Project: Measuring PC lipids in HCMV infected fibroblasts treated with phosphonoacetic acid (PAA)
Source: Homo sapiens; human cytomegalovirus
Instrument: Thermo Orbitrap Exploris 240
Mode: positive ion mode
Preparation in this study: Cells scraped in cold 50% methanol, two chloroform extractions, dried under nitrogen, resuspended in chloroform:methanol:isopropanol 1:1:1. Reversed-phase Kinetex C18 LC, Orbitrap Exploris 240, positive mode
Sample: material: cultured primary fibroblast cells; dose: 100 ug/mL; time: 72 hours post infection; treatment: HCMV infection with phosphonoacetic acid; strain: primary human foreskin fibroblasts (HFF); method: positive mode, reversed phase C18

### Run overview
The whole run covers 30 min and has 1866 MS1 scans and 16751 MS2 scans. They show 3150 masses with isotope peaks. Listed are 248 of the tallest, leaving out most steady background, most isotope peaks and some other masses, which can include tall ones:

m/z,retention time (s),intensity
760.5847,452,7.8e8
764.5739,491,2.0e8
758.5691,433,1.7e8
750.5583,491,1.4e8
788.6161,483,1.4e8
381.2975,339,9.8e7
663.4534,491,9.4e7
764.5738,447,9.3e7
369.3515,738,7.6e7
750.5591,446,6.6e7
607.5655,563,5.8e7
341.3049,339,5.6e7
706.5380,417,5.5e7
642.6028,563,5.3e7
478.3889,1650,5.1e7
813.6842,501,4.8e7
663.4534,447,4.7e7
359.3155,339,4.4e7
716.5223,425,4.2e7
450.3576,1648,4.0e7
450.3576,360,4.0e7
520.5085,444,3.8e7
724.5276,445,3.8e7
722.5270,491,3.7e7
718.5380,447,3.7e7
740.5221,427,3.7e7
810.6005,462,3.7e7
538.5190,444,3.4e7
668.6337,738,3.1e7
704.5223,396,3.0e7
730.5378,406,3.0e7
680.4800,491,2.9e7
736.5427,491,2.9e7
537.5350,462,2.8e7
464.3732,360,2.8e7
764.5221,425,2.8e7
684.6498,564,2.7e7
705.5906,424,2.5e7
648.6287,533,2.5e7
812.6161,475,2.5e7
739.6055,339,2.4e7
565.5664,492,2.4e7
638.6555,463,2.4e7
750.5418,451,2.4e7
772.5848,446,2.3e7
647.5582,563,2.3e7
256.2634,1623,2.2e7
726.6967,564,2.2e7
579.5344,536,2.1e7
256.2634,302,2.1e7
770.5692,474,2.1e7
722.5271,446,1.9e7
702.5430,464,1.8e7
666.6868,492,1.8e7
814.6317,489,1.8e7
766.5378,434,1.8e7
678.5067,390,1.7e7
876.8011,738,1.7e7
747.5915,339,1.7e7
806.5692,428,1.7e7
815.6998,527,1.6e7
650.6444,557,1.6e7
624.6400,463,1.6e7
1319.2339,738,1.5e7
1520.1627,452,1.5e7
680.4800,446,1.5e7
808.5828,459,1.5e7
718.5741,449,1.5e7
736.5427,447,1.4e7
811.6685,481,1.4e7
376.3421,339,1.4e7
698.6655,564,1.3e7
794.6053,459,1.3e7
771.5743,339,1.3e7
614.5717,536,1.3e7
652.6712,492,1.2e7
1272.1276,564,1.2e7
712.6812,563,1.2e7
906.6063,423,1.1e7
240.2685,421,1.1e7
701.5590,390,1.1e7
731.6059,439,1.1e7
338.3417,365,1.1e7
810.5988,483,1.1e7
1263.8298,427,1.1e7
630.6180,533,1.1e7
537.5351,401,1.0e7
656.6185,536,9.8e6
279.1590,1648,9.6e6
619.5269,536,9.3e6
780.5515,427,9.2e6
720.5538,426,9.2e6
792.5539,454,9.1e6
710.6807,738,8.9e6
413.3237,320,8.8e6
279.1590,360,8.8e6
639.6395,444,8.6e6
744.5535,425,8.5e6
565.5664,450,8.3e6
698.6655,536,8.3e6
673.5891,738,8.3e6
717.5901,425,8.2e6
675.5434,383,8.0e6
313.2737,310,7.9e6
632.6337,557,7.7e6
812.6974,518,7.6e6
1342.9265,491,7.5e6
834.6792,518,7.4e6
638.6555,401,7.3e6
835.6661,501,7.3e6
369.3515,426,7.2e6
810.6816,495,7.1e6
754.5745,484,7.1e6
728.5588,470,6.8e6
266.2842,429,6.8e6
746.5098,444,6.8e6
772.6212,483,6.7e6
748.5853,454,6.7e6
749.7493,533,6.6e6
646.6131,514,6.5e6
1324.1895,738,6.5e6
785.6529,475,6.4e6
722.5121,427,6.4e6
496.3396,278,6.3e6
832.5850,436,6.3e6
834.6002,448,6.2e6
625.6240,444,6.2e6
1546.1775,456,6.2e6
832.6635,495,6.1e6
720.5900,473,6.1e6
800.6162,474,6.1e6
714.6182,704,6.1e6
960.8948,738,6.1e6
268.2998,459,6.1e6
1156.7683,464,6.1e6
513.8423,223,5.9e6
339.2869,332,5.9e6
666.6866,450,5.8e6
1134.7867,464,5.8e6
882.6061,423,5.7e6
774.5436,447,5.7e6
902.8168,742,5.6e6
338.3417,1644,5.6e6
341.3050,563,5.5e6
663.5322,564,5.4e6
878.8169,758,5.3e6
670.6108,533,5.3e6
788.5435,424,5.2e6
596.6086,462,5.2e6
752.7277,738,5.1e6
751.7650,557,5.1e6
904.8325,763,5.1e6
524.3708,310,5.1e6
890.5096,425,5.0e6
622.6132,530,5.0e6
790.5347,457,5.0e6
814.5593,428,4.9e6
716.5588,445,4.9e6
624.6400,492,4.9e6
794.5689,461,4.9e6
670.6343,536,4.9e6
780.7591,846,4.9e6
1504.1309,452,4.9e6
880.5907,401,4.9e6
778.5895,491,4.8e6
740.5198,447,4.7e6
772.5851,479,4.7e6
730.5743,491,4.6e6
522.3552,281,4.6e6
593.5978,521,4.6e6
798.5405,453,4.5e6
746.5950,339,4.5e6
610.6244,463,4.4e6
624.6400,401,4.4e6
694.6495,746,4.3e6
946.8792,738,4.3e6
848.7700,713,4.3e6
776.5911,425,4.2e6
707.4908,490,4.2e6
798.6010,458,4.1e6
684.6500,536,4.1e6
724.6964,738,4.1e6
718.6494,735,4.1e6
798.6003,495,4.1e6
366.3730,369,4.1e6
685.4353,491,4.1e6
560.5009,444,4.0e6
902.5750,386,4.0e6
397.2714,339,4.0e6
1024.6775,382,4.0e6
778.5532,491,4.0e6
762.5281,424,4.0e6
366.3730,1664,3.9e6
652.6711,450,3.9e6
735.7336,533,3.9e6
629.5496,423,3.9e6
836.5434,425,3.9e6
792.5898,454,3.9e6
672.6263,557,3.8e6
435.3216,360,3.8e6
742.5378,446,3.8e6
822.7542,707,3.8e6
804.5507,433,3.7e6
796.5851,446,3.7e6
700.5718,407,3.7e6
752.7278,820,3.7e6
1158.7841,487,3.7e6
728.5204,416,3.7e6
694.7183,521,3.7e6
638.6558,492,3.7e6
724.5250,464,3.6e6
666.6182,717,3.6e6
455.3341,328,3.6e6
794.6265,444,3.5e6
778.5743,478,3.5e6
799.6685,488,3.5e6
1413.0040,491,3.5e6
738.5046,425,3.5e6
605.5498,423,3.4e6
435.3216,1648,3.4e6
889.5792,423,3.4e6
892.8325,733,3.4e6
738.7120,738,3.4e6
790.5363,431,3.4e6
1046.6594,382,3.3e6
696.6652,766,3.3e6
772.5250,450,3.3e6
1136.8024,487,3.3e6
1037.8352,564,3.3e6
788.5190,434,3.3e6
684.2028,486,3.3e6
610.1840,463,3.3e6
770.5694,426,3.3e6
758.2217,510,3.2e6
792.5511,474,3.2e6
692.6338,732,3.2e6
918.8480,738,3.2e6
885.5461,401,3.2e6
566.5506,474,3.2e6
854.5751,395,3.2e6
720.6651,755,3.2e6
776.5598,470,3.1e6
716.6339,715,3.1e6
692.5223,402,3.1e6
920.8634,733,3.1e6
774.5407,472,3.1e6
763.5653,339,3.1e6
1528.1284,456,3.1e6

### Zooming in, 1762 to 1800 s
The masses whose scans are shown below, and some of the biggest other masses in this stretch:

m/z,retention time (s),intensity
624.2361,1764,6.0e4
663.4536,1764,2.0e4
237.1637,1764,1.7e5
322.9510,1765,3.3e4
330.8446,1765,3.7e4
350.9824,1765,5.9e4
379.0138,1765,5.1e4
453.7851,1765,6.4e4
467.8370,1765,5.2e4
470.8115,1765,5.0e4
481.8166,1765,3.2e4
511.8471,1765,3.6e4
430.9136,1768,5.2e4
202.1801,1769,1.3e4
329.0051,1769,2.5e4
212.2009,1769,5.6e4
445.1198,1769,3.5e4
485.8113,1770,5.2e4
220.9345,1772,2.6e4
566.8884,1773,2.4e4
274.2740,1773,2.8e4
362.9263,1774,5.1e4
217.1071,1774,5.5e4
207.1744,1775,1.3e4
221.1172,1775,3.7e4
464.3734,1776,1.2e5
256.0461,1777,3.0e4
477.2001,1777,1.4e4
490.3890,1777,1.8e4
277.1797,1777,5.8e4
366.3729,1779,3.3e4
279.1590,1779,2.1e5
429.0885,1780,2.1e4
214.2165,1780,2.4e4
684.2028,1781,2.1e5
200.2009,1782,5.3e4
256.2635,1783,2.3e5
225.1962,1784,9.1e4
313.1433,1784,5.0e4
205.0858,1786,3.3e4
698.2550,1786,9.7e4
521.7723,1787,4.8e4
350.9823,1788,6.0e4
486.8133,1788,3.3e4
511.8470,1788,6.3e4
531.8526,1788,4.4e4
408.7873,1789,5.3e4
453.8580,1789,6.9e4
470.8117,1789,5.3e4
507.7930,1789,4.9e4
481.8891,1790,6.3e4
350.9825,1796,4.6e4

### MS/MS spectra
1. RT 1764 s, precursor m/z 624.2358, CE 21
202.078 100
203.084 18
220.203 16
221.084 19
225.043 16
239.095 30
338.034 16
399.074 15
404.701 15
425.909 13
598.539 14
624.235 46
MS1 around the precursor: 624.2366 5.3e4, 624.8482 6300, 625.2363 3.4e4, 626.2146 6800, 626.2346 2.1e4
No confident match or formula.

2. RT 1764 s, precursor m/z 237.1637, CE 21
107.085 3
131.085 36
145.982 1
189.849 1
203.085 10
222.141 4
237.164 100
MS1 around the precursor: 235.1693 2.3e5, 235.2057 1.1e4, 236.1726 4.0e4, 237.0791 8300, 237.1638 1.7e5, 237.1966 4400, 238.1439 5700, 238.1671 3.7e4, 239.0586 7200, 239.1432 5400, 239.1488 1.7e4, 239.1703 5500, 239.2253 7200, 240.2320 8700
Tentative composition C18H21+. Estimated probability 0.78.
Peak formulas, by exact mass:
  m/z 107.085 C8H11+
  m/z 131.085 C10H11+
  m/z 222.141 C17H18+•
  m/z 237.164 precursor

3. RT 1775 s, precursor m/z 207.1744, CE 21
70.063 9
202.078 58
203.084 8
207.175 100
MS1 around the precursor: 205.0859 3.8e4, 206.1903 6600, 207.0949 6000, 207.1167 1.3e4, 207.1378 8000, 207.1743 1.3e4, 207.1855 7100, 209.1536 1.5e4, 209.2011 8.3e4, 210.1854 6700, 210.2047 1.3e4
Tentative composition C14H23O+. The spectrum may be mixed.

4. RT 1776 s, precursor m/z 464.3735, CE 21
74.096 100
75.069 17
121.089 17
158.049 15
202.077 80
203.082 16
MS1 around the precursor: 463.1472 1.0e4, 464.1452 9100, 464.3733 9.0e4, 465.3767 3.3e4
Tentative composition C28H50NO4+. A better scan would help confirm this.

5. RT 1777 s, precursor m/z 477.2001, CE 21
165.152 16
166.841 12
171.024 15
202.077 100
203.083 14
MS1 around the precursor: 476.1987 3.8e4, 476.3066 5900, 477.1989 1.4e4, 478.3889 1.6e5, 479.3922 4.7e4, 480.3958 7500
No annotation.

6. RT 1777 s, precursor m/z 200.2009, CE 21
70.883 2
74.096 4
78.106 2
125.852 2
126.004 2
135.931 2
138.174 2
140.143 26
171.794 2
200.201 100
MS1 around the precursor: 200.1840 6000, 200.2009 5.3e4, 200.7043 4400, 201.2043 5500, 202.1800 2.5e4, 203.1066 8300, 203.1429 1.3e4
Composition C12H26NO+; not identified further. Estimated probability 0.96.
Peak formulas, by exact mass:
  m/z 74.096 C4H12N+
  m/z 140.143 C9H18N+
  m/z 200.201 precursor

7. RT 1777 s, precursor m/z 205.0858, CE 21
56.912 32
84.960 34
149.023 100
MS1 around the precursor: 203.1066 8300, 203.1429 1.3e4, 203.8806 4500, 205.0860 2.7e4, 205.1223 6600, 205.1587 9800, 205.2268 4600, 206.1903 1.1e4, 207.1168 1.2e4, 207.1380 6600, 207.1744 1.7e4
C12H13O3+; most likely C12H12O3 as [M+H]+. No structure assigned. Estimated probability 0.71.
Peak formulas, by exact mass:
  m/z 149.023 C8H5O3+

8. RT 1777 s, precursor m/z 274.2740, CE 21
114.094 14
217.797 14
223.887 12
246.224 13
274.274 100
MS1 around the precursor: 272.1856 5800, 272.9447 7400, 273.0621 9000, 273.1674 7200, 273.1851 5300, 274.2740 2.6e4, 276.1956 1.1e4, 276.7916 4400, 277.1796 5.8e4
Tentative composition C16H36NO2+.

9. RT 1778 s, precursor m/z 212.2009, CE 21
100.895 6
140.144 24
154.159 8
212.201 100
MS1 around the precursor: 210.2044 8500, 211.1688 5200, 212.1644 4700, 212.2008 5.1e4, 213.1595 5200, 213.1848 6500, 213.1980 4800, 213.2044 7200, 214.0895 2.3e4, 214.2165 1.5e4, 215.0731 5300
Composition C13H26NO+; not identified further. Estimated probability 0.97.
Peak formulas, by exact mass:
  m/z 140.144 C9H18N+
  m/z 154.159 C10H20N+
  m/z 212.201 precursor

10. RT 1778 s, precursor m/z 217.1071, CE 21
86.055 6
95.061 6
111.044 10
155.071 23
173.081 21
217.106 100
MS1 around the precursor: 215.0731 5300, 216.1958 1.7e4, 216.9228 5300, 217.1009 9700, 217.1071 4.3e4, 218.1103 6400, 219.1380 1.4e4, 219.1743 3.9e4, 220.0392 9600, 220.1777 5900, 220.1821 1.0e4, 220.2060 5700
Tentative composition C10H17O5+. The call may need more than this one scan. Estimated probability 0.80.
Ranked candidates:
  10% bis(2-hydroxyethyl) hexanedioate, O=C(CCCCC(=O)OCCO)OCCO as [M+H-H2O]+
  10% Lactone G (AA-DEG), O=C1CCCCC(=O)OCCOCCO1 as [M+H]+
  7% 6-[2-(2-hydroxyethoxy)ethoxy]-6-oxohexanoic acid, O=C(O)CCCCC(=O)OCCOCCO as [M+H-H2O]+
  73% other
Peak formulas, by exact mass:
  m/z 111.044 C6H7O2+
  m/z 155.071 C8H11O3+
  m/z 173.081 C8H13O4+
  m/z 217.106 precursor

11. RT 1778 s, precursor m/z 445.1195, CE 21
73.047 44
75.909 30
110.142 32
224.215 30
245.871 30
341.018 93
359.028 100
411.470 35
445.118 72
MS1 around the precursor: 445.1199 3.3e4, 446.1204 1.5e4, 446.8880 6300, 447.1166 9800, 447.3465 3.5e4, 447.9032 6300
Reads as siloxane background ion. A better scan would help confirm this. Estimated probability 0.93.

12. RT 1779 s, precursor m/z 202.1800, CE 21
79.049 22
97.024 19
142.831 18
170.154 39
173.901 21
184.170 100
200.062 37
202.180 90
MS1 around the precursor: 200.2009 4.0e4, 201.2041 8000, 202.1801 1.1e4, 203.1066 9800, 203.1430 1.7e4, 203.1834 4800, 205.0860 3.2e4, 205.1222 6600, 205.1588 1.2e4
Mass differences fit H2O to 184.170, CH4O to 170.154.

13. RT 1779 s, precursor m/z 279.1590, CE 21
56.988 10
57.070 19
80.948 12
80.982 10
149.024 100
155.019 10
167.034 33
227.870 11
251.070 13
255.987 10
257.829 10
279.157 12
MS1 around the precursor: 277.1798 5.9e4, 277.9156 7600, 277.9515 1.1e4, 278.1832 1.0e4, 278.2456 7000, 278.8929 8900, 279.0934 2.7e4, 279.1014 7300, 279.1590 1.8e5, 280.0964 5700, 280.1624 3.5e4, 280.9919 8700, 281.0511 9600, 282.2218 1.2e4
C16H23O4+; most likely C16H22O4 as [M+H]+. No structure assigned. A better scan would help confirm this. Estimated probability 0.93.
Peak formulas, by exact mass:
  m/z 57.070 C4H9+
  m/z 149.024 C8H5O3+
  m/z 167.034 C8H7O4+
  m/z 279.157 precursor

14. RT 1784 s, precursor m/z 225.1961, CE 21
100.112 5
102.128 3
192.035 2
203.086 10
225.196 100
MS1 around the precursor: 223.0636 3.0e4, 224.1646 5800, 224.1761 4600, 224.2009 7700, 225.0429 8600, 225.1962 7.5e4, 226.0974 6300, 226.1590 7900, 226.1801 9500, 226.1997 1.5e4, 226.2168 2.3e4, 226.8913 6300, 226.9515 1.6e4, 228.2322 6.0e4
Tentative composition C13H25N2O+.

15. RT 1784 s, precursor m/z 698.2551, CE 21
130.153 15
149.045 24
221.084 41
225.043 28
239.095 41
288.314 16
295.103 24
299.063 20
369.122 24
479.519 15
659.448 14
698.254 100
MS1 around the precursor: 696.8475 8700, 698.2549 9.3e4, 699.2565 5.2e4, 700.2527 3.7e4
Reads as siloxane background ion. A better scan would help confirm this. Estimated probability 0.93.

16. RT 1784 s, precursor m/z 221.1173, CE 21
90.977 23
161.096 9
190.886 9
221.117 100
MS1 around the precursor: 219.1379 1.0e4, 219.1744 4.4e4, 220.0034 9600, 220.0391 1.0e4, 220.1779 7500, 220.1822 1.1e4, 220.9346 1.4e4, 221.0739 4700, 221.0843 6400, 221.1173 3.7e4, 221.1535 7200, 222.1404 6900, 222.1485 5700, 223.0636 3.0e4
Tentative composition C13H17O3+. Possibly formed in the source.

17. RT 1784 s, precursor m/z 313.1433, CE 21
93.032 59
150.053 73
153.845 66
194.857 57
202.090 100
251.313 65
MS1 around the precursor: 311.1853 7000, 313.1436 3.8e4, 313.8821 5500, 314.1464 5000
Tentative composition C19H21O4+. A better scan would help confirm this. Much of the strong signal is not assigned to this ion.

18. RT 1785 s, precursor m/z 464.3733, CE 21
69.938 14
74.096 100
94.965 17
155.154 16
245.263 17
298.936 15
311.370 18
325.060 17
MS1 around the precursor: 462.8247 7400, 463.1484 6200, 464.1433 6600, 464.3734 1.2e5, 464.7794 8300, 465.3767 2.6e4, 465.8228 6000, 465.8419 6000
Tentative composition C28H50NO4+.

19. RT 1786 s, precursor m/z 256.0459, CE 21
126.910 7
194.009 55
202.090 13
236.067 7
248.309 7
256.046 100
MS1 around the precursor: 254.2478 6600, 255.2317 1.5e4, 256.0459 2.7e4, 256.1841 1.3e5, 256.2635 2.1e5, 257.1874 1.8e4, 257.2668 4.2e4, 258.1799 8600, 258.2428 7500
Tentative formulas, best first: C11H14NO2S2+, score 0.19. The spectrum may be mixed.

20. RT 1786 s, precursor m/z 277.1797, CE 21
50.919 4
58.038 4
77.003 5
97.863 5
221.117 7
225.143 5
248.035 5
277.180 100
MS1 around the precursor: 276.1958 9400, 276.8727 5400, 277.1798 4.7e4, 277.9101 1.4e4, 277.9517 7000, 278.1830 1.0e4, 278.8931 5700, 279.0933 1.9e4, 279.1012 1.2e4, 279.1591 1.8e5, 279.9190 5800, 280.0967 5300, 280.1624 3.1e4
Tentative composition C17H25O3+. A better scan would help confirm this.

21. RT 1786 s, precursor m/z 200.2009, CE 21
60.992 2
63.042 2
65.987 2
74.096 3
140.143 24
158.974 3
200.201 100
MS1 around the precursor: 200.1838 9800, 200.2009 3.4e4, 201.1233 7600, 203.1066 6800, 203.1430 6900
C12H26NO+; most likely C12H25NO as [M+H]+. No structure assigned. Estimated probability 0.80.
Peak formulas, by exact mass:
  m/z 74.096 C4H12N+
  m/z 140.143 C9H18N+
  m/z 200.201 precursor

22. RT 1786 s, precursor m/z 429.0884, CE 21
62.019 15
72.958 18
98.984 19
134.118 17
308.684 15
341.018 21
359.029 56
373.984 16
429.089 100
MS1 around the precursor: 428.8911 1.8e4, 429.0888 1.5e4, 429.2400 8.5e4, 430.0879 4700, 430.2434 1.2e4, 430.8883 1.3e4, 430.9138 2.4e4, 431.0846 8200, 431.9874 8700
Reads as siloxane background ion. A better scan would help confirm this. Estimated probability 0.93. The spectrum may be mixed.

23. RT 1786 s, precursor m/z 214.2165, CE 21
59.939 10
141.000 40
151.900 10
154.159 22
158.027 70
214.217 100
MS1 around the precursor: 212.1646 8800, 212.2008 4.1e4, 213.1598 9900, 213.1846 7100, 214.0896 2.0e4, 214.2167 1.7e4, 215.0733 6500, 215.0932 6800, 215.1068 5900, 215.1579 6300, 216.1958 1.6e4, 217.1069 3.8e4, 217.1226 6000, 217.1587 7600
Tentative composition C13H28NO+. The spectrum may be mixed.

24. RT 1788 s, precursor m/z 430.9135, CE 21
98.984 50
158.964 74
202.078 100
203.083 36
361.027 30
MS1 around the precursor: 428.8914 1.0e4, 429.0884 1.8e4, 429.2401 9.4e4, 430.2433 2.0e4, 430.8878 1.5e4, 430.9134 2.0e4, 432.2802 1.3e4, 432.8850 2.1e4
Reads as salt cluster ion. A better scan would help confirm this. Estimated probability 0.78. The spectrum may be mixed.

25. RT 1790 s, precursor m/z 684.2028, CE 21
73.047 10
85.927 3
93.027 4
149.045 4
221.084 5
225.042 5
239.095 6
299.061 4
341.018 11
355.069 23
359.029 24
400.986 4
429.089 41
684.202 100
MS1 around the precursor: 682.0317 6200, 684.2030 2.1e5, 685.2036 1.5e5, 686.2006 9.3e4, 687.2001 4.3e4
Reads as siloxane background ion. Estimated probability 0.95.

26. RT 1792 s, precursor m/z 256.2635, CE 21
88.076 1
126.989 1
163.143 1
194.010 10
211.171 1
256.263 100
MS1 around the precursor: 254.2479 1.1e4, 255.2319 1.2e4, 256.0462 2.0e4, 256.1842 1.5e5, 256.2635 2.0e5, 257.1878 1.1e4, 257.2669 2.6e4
Tentative composition C16H34NO+.

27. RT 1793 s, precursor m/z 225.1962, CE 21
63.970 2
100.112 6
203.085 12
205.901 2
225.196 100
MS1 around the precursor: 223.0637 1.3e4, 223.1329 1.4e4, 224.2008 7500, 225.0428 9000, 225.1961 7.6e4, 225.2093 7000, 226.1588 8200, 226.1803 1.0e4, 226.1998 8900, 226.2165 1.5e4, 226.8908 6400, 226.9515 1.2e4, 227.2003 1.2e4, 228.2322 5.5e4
Tentative composition C13H25N2O+.

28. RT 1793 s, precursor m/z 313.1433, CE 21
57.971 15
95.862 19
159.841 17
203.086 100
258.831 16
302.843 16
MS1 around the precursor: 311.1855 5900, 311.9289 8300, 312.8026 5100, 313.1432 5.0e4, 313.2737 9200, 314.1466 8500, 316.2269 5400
Tentative composition C19H21O4+. Estimated probability 0.71.
Peak formulas, by exact mass:
  m/z 203.086 C16H11+

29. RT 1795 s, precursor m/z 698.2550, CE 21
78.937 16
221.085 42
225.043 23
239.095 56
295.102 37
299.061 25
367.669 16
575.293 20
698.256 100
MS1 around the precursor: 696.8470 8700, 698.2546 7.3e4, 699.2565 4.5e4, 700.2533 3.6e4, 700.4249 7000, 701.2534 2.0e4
Reads as siloxane background ion. Estimated probability 0.95.

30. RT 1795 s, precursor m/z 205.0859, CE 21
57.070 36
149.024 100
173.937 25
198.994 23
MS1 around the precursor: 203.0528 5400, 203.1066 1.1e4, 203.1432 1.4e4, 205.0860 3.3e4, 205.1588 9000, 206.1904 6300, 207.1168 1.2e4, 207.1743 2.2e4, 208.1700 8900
Composition C12H13O3+; not identified further. Estimated probability 1.00.
Peak formulas, by exact mass:
  m/z 57.070 C4H9+
  m/z 149.024 C8H5O3+

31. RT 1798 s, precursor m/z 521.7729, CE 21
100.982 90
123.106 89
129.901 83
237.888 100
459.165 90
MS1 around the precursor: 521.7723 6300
Reads as inorganic or metal-containing ion. Estimated probability 0.65.

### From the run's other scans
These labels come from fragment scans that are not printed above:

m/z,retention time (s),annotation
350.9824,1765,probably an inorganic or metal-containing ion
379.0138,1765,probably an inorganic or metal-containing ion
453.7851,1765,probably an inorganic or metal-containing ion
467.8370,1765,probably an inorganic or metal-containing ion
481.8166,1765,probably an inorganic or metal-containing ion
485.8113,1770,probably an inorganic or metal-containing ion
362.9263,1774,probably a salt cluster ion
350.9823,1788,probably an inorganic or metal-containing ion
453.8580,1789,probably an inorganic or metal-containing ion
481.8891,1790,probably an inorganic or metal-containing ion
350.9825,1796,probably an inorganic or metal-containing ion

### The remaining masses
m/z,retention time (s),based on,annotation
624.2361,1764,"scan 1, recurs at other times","unlabelled (perhaps background, or a peak's tail)"
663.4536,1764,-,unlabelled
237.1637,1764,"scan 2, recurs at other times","tentatively C18H21+ (perhaps background, or a peak's tail)"
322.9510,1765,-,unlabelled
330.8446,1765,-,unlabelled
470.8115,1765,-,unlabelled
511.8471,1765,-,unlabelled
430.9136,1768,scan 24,probably a salt cluster ion
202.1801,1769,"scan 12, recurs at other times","unlabelled (perhaps background, or a peak's tail)"
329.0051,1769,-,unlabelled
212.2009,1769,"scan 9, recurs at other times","C13H26NO+ (perhaps background, or a peak's tail)"
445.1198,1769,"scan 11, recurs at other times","probably a siloxane background ion (perhaps background, or a peak's tail)"
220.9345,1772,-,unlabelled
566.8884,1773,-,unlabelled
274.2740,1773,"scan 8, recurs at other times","tentatively C16H36NO2+ (perhaps background, or a peak's tail)"
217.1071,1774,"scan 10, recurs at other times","tentatively C10H17O5+ (perhaps background, or a peak's tail)"
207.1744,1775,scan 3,tentatively C14H23O+ (the spectrum may be mixed)
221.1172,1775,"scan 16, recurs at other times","tentatively C13H17O3+ (perhaps background, or a peak's tail)"
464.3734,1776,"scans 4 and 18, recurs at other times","tentatively C28H50NO4+ (perhaps background, or a peak's tail)"
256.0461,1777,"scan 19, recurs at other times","unlabelled (perhaps background, or a peak's tail)"
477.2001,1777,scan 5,unlabelled
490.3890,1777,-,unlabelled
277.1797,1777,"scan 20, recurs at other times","tentatively C17H25O3+ (perhaps background, or a peak's tail)"
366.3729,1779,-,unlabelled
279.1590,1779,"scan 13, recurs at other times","probably C16H22O4 [M+H]+ (perhaps background, or a peak's tail)"
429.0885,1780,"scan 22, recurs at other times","probably a siloxane background ion (perhaps background, or a peak's tail)"
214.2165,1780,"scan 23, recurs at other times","tentatively C13H28NO+ (the spectrum may be mixed) (perhaps background, or a peak's tail)"
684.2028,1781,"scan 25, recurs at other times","probably a siloxane background ion (perhaps background, or a peak's tail)"
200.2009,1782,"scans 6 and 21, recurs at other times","probably C12H25NO [M+H]+ (perhaps background, or a peak's tail)"
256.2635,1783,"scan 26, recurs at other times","tentatively C16H34NO+ (perhaps background, or a peak's tail)"
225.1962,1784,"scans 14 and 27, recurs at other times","tentatively C13H25N2O+ (perhaps background, or a peak's tail)"
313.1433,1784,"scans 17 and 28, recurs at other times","tentatively C19H21O4+ (the spectrum may be mixed) (perhaps background, or a peak's tail)"
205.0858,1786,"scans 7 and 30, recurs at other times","probably C12H12O3 [M+H]+ (perhaps background, or a peak's tail)"
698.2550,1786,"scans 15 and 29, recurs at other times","probably a siloxane background ion (perhaps background, or a peak's tail)"
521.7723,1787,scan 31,probably an inorganic or metal-containing ion
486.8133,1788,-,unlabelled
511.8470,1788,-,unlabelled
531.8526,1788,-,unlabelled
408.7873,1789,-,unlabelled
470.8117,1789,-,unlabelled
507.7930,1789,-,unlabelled